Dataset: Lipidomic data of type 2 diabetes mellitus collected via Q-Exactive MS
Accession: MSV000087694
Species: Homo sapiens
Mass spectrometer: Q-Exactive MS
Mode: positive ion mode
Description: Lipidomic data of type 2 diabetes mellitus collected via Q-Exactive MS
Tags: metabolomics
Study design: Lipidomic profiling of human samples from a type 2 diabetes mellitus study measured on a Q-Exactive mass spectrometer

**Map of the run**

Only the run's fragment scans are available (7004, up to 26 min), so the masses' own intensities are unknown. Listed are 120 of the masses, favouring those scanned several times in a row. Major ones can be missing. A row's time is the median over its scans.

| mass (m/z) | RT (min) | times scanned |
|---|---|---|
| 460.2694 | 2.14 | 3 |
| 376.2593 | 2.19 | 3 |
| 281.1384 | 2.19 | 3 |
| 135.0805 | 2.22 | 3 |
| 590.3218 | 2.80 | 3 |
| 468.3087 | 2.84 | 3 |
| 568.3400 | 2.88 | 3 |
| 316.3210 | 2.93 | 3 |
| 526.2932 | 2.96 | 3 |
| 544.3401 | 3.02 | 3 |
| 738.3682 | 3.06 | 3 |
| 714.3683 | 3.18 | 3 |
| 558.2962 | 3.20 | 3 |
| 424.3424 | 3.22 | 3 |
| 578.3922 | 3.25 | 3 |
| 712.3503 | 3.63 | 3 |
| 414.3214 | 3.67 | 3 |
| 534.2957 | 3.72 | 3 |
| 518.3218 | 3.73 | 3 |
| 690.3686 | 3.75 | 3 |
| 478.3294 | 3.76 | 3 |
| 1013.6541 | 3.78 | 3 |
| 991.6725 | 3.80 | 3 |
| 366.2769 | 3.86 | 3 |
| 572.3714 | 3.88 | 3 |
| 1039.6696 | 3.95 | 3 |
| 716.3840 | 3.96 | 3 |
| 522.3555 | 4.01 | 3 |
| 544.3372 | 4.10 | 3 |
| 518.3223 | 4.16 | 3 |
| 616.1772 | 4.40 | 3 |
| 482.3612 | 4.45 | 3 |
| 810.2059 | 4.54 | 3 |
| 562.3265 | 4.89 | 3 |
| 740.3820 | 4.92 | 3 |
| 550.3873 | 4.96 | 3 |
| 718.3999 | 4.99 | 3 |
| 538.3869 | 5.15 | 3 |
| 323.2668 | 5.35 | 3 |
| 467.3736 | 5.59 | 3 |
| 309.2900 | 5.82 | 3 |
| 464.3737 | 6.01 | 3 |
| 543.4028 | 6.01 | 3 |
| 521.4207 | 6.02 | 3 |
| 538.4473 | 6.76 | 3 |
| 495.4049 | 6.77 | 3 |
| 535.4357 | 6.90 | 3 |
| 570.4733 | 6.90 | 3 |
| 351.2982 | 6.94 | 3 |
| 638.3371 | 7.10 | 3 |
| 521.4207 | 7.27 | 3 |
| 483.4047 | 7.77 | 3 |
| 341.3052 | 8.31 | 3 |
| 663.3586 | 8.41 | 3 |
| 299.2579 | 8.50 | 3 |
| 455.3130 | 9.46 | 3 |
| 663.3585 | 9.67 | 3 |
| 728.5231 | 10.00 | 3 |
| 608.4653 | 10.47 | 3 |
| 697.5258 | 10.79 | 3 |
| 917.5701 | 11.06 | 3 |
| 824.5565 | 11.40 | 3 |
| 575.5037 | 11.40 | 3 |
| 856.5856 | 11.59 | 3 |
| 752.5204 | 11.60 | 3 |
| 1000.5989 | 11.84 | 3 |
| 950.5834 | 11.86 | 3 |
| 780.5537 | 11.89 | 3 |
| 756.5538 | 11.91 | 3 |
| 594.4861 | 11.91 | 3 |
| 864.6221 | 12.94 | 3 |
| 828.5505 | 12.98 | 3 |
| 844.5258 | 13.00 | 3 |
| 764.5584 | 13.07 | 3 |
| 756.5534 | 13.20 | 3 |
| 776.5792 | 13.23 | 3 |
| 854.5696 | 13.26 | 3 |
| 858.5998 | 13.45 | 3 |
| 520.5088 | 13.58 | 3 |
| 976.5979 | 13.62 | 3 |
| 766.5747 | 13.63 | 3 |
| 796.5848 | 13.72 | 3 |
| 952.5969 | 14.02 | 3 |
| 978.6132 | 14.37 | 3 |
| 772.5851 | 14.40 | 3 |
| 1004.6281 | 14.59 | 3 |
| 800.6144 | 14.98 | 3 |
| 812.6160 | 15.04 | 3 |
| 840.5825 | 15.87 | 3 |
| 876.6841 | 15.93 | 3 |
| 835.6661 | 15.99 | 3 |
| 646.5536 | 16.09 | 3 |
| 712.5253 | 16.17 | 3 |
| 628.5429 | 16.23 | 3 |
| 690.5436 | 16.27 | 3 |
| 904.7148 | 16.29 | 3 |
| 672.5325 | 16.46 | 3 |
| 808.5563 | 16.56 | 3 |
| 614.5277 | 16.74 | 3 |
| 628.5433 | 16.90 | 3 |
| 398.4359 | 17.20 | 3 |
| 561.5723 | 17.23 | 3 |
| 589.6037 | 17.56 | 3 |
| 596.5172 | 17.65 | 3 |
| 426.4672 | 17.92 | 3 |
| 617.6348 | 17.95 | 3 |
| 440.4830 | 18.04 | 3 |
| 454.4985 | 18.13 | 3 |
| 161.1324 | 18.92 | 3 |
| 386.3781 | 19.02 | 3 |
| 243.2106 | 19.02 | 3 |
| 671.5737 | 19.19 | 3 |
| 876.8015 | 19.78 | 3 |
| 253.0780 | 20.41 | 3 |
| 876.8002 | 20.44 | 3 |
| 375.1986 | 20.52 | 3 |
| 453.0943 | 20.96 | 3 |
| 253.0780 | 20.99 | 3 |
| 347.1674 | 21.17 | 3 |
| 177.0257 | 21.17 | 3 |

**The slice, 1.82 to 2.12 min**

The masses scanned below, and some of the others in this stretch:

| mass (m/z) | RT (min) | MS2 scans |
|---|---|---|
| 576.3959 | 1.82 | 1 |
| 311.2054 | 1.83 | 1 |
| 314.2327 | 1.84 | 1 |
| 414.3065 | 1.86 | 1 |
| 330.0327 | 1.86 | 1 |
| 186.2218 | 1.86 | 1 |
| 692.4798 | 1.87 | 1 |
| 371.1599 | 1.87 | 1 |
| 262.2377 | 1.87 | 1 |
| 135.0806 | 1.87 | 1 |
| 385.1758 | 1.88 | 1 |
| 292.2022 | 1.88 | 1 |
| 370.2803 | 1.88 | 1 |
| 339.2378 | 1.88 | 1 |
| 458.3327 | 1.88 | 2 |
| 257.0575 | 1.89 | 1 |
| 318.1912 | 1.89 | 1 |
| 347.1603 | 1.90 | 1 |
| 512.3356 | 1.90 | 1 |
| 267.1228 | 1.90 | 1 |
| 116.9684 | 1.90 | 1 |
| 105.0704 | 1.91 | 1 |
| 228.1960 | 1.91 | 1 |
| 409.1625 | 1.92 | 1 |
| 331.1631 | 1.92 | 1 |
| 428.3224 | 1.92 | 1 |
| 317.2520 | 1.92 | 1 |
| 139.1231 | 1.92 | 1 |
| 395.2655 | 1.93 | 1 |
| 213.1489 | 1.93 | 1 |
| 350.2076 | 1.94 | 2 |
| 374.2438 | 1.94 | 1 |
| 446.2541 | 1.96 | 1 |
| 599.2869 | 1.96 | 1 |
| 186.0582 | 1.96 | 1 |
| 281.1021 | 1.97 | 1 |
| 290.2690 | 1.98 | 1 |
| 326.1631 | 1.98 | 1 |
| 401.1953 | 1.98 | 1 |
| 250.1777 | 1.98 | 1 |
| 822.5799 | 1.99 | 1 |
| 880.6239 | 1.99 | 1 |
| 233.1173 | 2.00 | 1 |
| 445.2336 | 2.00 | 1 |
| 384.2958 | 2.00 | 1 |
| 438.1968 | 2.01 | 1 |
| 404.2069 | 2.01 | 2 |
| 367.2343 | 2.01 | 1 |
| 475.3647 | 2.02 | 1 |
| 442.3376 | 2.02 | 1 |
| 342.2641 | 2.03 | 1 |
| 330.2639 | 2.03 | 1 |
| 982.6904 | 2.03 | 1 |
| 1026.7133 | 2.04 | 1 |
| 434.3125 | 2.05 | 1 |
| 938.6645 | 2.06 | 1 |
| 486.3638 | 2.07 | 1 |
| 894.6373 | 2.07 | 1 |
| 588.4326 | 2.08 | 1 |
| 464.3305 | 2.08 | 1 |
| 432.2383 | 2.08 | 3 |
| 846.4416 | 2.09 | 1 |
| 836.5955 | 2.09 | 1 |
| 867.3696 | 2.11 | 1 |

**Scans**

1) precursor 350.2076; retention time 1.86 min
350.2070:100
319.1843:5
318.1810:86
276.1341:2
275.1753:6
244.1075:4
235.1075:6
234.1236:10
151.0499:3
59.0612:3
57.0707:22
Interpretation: C18H28N3O4+; most likely C18H27N3O4 as [M+H]+. No structure assigned.

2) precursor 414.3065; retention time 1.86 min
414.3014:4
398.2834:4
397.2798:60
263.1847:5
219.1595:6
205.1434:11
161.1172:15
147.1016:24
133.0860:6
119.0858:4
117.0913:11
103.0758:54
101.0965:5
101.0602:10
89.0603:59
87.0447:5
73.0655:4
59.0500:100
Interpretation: C19H44NO8+; most likely C19H40O8 as [M+NH4]+. No structure assigned. Likely class: Organooxygen compounds.
Possible structures for C19H40O8 [M+NH4]+ (probability):
- CCCCOCCOCCOCCOCCOCCOCCOCCOC: 0.23
- none of these: 0.77
Peaks:
- 59.0500 = C3H7O+
- 87.0447 = C4H7O2+
- 89.0603 = C4H9O2+
- 101.0602 = C5H9O2+
- 101.0965 = C6H13O+
- 103.0758 = C5H11O2+
- 117.0913 = C6H13O2+
- 133.0860 = C6H13O3+
- 147.1016 = C7H15O3+
- 161.1172 = C8H17O3+
- 205.1434 = C10H21O4+
- 219.1595 = C11H23O4+
- 397.2798 = C19H41O8+ (NH3 lost)

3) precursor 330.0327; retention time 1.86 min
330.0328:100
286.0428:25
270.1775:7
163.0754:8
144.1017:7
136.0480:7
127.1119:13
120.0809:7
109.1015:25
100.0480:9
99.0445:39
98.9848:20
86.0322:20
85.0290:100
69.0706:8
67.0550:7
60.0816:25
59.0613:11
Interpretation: [M+Na]+ of C15H14ClNO2S: Clopidogrel carboxylic acid, O=C(O)C(c1ccccc1Cl)N1CCc2sccc2C1. Likely class: Carboxylic acids and derivatives. Another ion of the same compound would help confirm this.
Peaks:
- 60.0816 = C3H10N+
- 67.0550 = C5H7+
- 69.0706 = C5H9+
- 85.0290 = C4H5O2+
- 99.0445 = C5H7O2+
- 120.0809 = C8H10N+
- 163.0754 = C10H11O2+
- 286.0428 = C14H14ClNNaS+ (CO2 lost)
- 330.0328 = C15H14ClNNaO2S+ (precursor)

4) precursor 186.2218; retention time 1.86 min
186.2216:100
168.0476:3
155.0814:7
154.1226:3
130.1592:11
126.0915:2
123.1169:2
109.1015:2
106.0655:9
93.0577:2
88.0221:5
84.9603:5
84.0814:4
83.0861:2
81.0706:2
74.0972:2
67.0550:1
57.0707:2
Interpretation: Composition C12H28N+; not identified further.

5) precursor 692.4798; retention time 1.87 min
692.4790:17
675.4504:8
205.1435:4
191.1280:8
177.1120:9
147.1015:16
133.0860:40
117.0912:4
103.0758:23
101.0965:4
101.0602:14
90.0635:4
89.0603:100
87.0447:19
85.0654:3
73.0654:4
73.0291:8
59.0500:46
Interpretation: C32H70NO14+; most likely C32H66O14 as [M+NH4]+. No structure assigned. Likely class: Organooxygen compounds.
Peaks:
- 59.0500 = C3H7O+
- 73.0291 = C3H5O2+
- 73.0654 = C4H9O+
- 87.0447 = C4H7O2+
- 89.0603 = C4H9O2+
- 101.0602 = C5H9O2+
- 101.0965 = C6H13O+
- 103.0758 = C5H11O2+
- 117.0912 = C6H13O2+
- 133.0860 = C6H13O3+
- 147.1015 = C7H15O3+
- 177.1120 = C8H17O4+
- 191.1280 = C9H19O4+
- 692.4790 = C32H70NO14+ (precursor)

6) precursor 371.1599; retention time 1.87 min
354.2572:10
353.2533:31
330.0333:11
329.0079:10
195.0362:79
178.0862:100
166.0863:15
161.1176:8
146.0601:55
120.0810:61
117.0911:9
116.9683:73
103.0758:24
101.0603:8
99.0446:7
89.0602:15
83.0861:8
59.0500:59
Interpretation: [M+H]+ of C20H22N2O5; probably COC(=O)NC(Cc1ccccc1)C(=O)NC(Cc1ccccc1)C(=O)O or a near isomer. Likely class: Carboxylic acids and derivatives.
Peaks:
- 59.0500 = C3H7O+
- 83.0861 = C6H11+
- 99.0446 = C5H7O2+
- 101.0603 = C5H9O2+
- 103.0758 = C5H11O2+
- 117.0911 = C6H13O2+
- 120.0810 = C8H10N+
- 146.0601 = C9H8NO+
- 161.1176 = C8H17O3+
- 166.0863 = C9H12NO2+
- 178.0862 = C10H12NO2+

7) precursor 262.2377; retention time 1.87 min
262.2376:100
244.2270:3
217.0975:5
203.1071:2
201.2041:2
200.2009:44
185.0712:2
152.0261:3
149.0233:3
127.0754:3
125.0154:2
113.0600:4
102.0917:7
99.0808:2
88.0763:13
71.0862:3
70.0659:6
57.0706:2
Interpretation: Tentatively 2-[2-(2-hydroxyethoxy)ethyl-octylamino]ethanol, CCCCCCCCN(CCO)CCOCCO (C14H31NO3, [M+H]+). Likely class: Organonitrogen compounds.
Possible structures for C14H31NO3 [M+H]+ (probability):
- 2-[2-(2-hydroxyethoxy)ethyl-octylamino]ethanol, CCCCCCCCN(CCO)CCOCCO: 0.67
- none of these: 0.33
Peaks:
- 70.0659 = C4H8N+
- 71.0862 = C5H11+
- 88.0763 = C4H10NO+
- 99.0808 = C6H11O+
- 102.0917 = C5H12NO+
- 113.0600 = C6H9O2+
- 127.0754 = C7H11O2+
- 200.2009 = C12H26NO+ (C2H6O2 lost)
- 262.2376 = C14H32NO3+ (precursor)

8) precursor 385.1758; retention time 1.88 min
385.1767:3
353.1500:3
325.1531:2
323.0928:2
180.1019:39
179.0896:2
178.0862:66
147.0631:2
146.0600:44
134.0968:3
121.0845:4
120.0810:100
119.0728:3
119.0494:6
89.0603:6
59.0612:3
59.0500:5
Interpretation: Tentatively COC(=O)NC(Cc1ccccc1)C(=O)NC(Cc1ccccc1)C(=O)OC or a related isomer (C21H24N2O5, [M+H]+). Likely class: Carboxylic acids and derivatives.
Possible structures for C21H24N2O5 [M+H]+ (probability):
- COC(=O)NC(Cc1ccccc1)C(=O)NC(Cc1ccccc1)C(=O)OC: 0.33
- COC(=O)C(Cc1ccccc1)NC(=O)NC(Cc1ccccc1)C(=O)OC: 0.04
- none of these: 0.63
Peaks:
- 59.0500 = C3H7O+
- 119.0494 = C8H7O+
- 120.0810 = C8H10N+
- 146.0600 = C9H8NO+
- 178.0862 = C10H12NO2+
- 180.1019 = C10H14NO2+
- 385.1767 = C21H25N2O5+ (precursor)

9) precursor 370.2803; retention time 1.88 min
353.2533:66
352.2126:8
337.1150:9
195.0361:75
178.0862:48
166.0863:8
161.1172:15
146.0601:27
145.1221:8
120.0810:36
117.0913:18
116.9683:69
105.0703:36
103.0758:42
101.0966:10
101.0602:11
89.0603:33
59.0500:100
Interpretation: Best ion formula, uncertain: C17H40NO7+. Likely class: Organooxygen compounds.
Peaks:
- 59.0500 = C3H7O+
- 89.0603 = C4H9O2+
- 101.0602 = C5H9O2+
- 101.0966 = C6H13O+
- 103.0758 = C5H11O2+
- 105.0703 = C8H9+
- 117.0913 = C6H13O2+
- 145.1221 = C8H17O2+
- 161.1172 = C8H17O3+
- 166.0863 = C9H12NO2+

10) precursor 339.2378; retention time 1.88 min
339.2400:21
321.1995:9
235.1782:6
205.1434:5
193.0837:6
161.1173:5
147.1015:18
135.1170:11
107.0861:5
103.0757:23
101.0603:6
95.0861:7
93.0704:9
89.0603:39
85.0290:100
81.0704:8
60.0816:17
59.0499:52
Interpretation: C16H35O7+; most likely C16H34O7 as [M+H]+. No structure assigned.
Peaks:
- 59.0499 = C3H7O+
- 81.0704 = C6H9+
- 85.0290 = C4H5O2+
- 89.0603 = C4H9O2+
- 93.0704 = C7H9+
- 95.0861 = C7H11+
- 101.0603 = C5H9O2+
- 103.0757 = C5H11O2+
- 107.0861 = C8H11+
- 135.1170 = C10H15+
- 147.1015 = C7H15O3+
- 161.1173 = C8H17O3+
- 205.1434 = C10H21O4+
- 339.2400 = C16H35O7+ (precursor)

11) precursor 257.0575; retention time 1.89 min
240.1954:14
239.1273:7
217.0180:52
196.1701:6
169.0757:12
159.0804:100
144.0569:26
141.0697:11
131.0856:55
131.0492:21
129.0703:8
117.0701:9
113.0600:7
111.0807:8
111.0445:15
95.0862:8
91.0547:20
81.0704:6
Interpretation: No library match. No confident formula. Losses from the precursor: H3PO4 to 159.0804. Small ions: 131.0856 C10H11+, 131.0492 C9H7O+, 129.0703 C10H9+, 117.0701 C9H9+, 113.0600 C6H9O2+, 111.0807 C7H11O+, 111.0445 C6H7O2+, 95.0862 C7H11+, 91.0547 C7H7+, 81.0704 C6H9+. Possible markers: 91.0547 (benzyl or tropylium).

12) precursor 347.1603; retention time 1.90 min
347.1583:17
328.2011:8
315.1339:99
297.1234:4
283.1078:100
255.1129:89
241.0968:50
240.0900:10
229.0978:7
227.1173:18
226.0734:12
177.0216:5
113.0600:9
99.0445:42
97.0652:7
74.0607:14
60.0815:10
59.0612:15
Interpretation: C18H23N2O5+; most likely C18H22N2O5 as [M+H]+. No structure assigned.
Peaks:
- 59.0612 = C2H7N2+
- 60.0815 = C3H10N+
- 74.0607 = C3H8NO+
- 97.0652 = C6H9O+
- 99.0445 = C5H7O2+
- 113.0600 = C6H9O2+
- 229.0978 = C13H13N2O2+
- 255.1129 = C15H15N2O2+ (C3H8O3 lost)
- 283.1078 = C16H15N2O3+
- 347.1583 = C18H23N2O5+ (precursor)

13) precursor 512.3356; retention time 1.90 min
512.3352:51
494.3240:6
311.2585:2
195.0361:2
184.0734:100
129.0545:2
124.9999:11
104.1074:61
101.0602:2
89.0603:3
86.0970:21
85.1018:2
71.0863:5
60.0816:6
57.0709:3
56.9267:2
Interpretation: A weak lead: LPC 16:0;O, C24H50NO8P, [M+H]+.
Peaks:
- 60.0816 = C3H10N+
- 71.0863 = C5H11+
- 86.0970 = C5H12N+
- 104.1074 = C5H14NO+
- 124.9999 = C2H6O4P+
- 184.0734 = C5H15NO4P+
- 512.3352 = C24H51NO8P+ (precursor)

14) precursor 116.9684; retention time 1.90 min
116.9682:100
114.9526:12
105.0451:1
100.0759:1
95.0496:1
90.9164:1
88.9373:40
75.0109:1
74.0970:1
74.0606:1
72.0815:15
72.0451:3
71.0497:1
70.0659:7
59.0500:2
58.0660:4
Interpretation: Reads as inorganic or metal-containing ion.

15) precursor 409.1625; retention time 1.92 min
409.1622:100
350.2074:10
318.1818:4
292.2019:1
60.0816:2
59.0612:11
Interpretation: Composition C22H26NaO6+; not identified further. Another ion of the same compound would help confirm this.

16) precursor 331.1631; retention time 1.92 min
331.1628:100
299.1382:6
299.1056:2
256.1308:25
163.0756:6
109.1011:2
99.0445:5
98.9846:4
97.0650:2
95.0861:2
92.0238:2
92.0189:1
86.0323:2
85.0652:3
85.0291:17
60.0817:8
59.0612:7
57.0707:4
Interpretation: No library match. No confident formula. Losses from the precursor: CH4O to 299.1382, C2H5NO2 to 256.1308. Small ions: 109.1011 C8H13+, 99.0445 C5H7O2+, 97.0650 C6H9O+, 95.0861 C7H11+, 85.0652 C5H9O+, 85.0291 C4H5O2+. Possible markers: 85.0291 (the acylcarnitine marker).

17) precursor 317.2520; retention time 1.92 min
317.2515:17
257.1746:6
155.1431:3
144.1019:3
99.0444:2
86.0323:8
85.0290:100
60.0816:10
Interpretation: Best ion formula, uncertain: C17H34NO4+. The selected precursor is its M+1 isotope peak.

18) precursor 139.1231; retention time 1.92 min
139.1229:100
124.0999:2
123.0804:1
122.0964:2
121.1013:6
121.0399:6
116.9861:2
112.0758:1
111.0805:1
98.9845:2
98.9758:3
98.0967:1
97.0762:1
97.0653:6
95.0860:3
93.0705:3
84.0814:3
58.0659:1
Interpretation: Best ion formula, uncertain: C8H15N2+.

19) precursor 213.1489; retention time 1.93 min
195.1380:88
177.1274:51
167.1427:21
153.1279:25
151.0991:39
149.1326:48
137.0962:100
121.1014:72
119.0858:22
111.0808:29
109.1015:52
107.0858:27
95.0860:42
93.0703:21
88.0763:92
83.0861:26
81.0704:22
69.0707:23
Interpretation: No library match. No confident formula. Losses from the precursor: H2O to 195.1380, 2 H2O to 177.1274, C2H4O2 to 153.1279, CH2O2 + H2O to 149.1326. Small ions: 153.1279 C10H17O+, 149.1326 C11H17+, 137.0962 C9H13O+, 121.1014 C9H13+, 111.0808 C7H11O+, 109.1015 C8H13+, 107.0858 C8H11+, 95.0860 C7H11+, 93.0703 C7H9+, 83.0861 C6H11+, 81.0704 C6H9+.

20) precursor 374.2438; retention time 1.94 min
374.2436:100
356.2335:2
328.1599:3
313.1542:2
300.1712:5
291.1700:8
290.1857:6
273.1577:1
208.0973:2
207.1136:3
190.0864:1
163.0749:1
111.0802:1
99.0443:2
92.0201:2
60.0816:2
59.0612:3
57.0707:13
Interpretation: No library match. No confident formula. Losses from the precursor: H2O to 356.2335. Small ions: 99.0443 C5H7O2+.

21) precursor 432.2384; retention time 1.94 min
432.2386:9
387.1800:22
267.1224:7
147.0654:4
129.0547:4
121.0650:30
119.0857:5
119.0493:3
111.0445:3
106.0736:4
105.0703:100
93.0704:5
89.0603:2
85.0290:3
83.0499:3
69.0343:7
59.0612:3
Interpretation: Best ion formula, uncertain: C24H34NO6+.
Peaks:
- 69.0343 = C4H5O+
- 93.0704 = C7H9+
- 105.0703 = C8H9+
- 119.0857 = C9H11+
- 121.0650 = C8H9O+
- 147.0654 = C6H11O4+
- 432.2386 = C24H34NO6+ (precursor)

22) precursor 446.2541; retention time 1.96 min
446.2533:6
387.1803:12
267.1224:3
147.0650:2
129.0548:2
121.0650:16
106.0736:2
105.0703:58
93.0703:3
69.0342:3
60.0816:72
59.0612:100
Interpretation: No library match. No confident formula. Small ions: 121.0650 C8H9O+, 105.0703 C8H9+.

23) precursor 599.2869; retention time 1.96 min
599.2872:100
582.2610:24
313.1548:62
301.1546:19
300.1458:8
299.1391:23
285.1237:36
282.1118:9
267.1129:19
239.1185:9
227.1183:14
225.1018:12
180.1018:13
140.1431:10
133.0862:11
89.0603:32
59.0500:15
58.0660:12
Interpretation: C34H39N4O6+; most likely C34H38N4O6 as [M+H]+. No structure assigned. Likely class: Tetrapyrroles and derivatives.
Peaks:
- 58.0660 = C3H8N+
- 59.0500 = C3H7O+
- 140.1431 = C9H18N+
- 180.1018 = C10H14NO2+
- 227.1183 = C14H15N2O+
- 239.1185 = C15H15N2O+
- 267.1129 = C16H15N2O2+
- 282.1118 = C15H14N4O2+•
- 285.1237 = C16H17N2O3+
- 300.1458 = C14H22NO6+
- 313.1548 = C18H21N2O3+
- 582.2610 = C34H36N3O6+ (NH3 lost)
- 599.2872 = C34H39N4O6+ (precursor)

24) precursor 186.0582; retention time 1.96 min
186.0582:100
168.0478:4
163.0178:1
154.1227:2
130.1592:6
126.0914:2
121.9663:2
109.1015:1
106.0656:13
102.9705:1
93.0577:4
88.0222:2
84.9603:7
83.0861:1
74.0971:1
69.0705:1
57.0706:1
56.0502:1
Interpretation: Best ion formula, uncertain: C8H12NO2S+.
Peaks:
- 56.0502 = C3H6N+
- 57.0706 = C4H9+
- 69.0705 = C5H9+
- 83.0861 = C6H11+
- 88.0222 = C3H6NS+ (C5H6O2 lost)
- 93.0577 = C6H7N+•
- 106.0656 = C7H8N+ (CH4O2S lost)
- 126.0914 = C7H12NO+ (COS lost)
- 168.0478 = C8H10NOS+ (H2O lost)
- 186.0582 = C8H12NO2S+ (precursor)

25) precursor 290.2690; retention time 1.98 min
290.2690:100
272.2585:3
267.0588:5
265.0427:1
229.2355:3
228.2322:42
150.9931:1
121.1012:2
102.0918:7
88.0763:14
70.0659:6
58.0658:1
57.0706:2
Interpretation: [M+H]+ of C16H35NO3; probably 2-[decyl-[2-(2-hydroxyethoxy)ethyl]amino]ethanol, CCCCCCCCCCN(CCO)CCOCCO or a near isomer.
Peaks:
- 57.0706 = C4H9+
- 70.0659 = C4H8N+
- 88.0763 = C4H10NO+
- 102.0918 = C5H12NO+
- 228.2322 = C14H30NO+ (C2H6O2 lost)
- 272.2585 = C16H34NO2+ (H2O lost)
- 290.2690 = C16H36NO3+ (precursor)

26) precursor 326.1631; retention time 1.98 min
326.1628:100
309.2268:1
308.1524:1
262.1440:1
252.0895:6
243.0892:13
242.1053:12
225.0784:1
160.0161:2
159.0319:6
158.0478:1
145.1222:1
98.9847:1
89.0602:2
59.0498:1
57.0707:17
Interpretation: C17H20N5O2+; most likely C17H19N5O2 as [M+H]+. No structure assigned.
Peaks:
- 57.0707 = C4H9+
- 59.0498 = C3H7O+
- 159.0319 = C9H5NO2+•
- 225.0784 = C12H9N4O+
- 242.1053 = C12H12N5O+ (C5H8O lost)
- 243.0892 = C12H11N4O2+ (C5H9N lost)
- 252.0895 = C13H10N5O+ (C4H10O lost)
- 308.1524 = C17H18N5O+ (H2O lost)
- 326.1628 = C17H20N5O2+ (precursor)

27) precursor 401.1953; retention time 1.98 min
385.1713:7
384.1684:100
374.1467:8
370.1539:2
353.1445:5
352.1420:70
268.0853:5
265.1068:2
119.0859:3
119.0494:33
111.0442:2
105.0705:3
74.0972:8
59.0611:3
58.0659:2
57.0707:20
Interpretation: Reads as metal adduct ion.

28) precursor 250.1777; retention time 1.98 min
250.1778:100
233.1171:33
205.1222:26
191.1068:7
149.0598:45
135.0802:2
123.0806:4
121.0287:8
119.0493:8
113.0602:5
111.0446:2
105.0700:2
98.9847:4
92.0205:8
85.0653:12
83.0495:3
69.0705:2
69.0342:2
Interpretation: Composition C13H25NNaO2+; not identified further. Another ion of the same compound would help confirm this.

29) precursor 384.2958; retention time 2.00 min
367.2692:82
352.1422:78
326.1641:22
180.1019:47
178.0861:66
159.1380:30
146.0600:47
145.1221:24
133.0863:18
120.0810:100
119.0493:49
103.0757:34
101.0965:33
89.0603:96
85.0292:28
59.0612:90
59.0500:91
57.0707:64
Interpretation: Composition C18H42NO7+; not identified further. Likely class: Organooxygen compounds.
Peaks:
- 57.0707 = C4H9+
- 59.0500 = C3H7O+
- 85.0292 = C4H5O2+
- 89.0603 = C4H9O2+
- 101.0965 = C6H13O+
- 103.0757 = C5H11O2+
- 119.0493 = C8H7O+
- 133.0863 = C6H13O3+
- 145.1221 = C8H17O2+
- 159.1380 = C9H19O2+
- 180.1019 = C10H14NO2+
- 367.2692 = C18H39O7+ (NH3 lost)

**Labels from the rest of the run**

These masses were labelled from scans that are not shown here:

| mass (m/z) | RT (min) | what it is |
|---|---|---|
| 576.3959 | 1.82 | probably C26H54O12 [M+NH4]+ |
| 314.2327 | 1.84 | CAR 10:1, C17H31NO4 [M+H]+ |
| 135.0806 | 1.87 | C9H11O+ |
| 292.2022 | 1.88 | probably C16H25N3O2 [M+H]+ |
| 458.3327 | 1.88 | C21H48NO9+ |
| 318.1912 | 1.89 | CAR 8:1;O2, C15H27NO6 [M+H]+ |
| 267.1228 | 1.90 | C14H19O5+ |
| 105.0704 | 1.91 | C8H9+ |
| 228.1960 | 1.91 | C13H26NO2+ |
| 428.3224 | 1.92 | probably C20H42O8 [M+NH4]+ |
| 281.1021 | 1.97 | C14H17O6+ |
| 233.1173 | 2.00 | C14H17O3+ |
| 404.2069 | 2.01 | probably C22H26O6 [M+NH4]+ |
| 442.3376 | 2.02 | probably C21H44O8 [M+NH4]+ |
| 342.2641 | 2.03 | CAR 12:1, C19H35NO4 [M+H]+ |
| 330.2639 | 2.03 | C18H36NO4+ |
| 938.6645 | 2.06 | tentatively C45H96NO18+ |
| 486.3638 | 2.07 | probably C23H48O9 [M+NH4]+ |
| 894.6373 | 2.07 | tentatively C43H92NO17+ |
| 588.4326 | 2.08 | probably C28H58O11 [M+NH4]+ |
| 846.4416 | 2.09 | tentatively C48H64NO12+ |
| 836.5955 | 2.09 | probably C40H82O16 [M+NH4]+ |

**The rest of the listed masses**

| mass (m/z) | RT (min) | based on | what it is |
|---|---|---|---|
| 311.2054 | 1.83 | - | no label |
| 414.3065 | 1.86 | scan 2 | probably C19H40O8 [M+NH4]+ |
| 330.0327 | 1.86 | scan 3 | likely Clopidogrel carboxylic acid, C15H14ClNO2S [M+Na]+ |
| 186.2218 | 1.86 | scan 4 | probably C12H28N+ |
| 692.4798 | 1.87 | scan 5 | probably C32H66O14 [M+NH4]+ |
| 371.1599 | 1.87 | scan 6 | likely COC(=O)NC(Cc1ccccc1)C(=O)NC(Cc1ccccc1)C(=O)O or an isomer, C20H22N2O5 [M+H]+ |
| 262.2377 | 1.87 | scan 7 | tentatively 2-[2-(2-hydroxyethoxy)ethyl-octylamino]ethanol, C14H31NO3 [M+H]+, usually a lab contaminant |
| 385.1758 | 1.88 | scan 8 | tentatively COC(=O)NC(Cc1ccccc1)C(=O)NC(Cc1ccccc1)C(=O)OC or an isomer, C21H24N2O5 [M+H]+ |
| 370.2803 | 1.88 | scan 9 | tentatively C17H40NO7+ |
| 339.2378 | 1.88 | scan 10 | probably C16H34O7 [M+H]+ |
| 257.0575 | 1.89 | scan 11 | no label |
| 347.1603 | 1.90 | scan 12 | probably C18H22N2O5 [M+H]+ |
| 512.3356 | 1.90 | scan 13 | tentatively LPC 16:0;O, C24H50NO8P [M+H]+ |
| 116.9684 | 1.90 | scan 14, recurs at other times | probably an inorganic or metal-containing ion (perhaps background, or a peak's tail) |
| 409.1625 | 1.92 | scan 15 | probably C22H26NaO6+ |
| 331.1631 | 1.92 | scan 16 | no label |
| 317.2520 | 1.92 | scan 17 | perhaps an isotope peak of C17H34NO4+ |
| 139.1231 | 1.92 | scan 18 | tentatively C8H15N2+ |
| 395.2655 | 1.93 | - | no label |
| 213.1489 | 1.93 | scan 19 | no label |
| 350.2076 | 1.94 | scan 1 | probably C18H27N3O4 [M+H]+ |
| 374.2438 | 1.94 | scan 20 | no label |
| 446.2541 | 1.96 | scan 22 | no label |
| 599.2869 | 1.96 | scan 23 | probably C34H38N4O6 [M+H]+ |
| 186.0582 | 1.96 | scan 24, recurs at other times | tentatively C8H12NO2S+ (perhaps background, or a peak's tail) |
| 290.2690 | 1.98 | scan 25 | likely 2-[decyl-[2-(2-hydroxyethoxy)ethyl]amino]ethanol or an isomer, C16H35NO3 [M+H]+, usually a lab contaminant |
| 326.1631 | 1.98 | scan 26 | probably C17H19N5O2 [M+H]+ |
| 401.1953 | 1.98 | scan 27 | probably a metal adduct ion |
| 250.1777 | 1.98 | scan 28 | probably C13H25NNaO2+ |
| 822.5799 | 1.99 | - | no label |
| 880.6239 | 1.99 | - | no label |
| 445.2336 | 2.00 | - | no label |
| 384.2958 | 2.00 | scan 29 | C18H42NO7+ |
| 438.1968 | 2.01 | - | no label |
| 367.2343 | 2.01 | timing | probably [M+NH4]+ of the molecule that gives 350.2076 (C18H27N3O4) |
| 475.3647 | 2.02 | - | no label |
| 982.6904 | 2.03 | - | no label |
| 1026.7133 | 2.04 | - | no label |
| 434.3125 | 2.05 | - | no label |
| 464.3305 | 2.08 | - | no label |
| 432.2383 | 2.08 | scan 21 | tentatively C24H34NO6+ |
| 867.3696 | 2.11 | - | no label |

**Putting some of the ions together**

- At 1.94 min, 2 masses probably come from one molecule, C18H27N3O4: 350.2076 [M+H]+ and 367.2343 [M+NH4]+.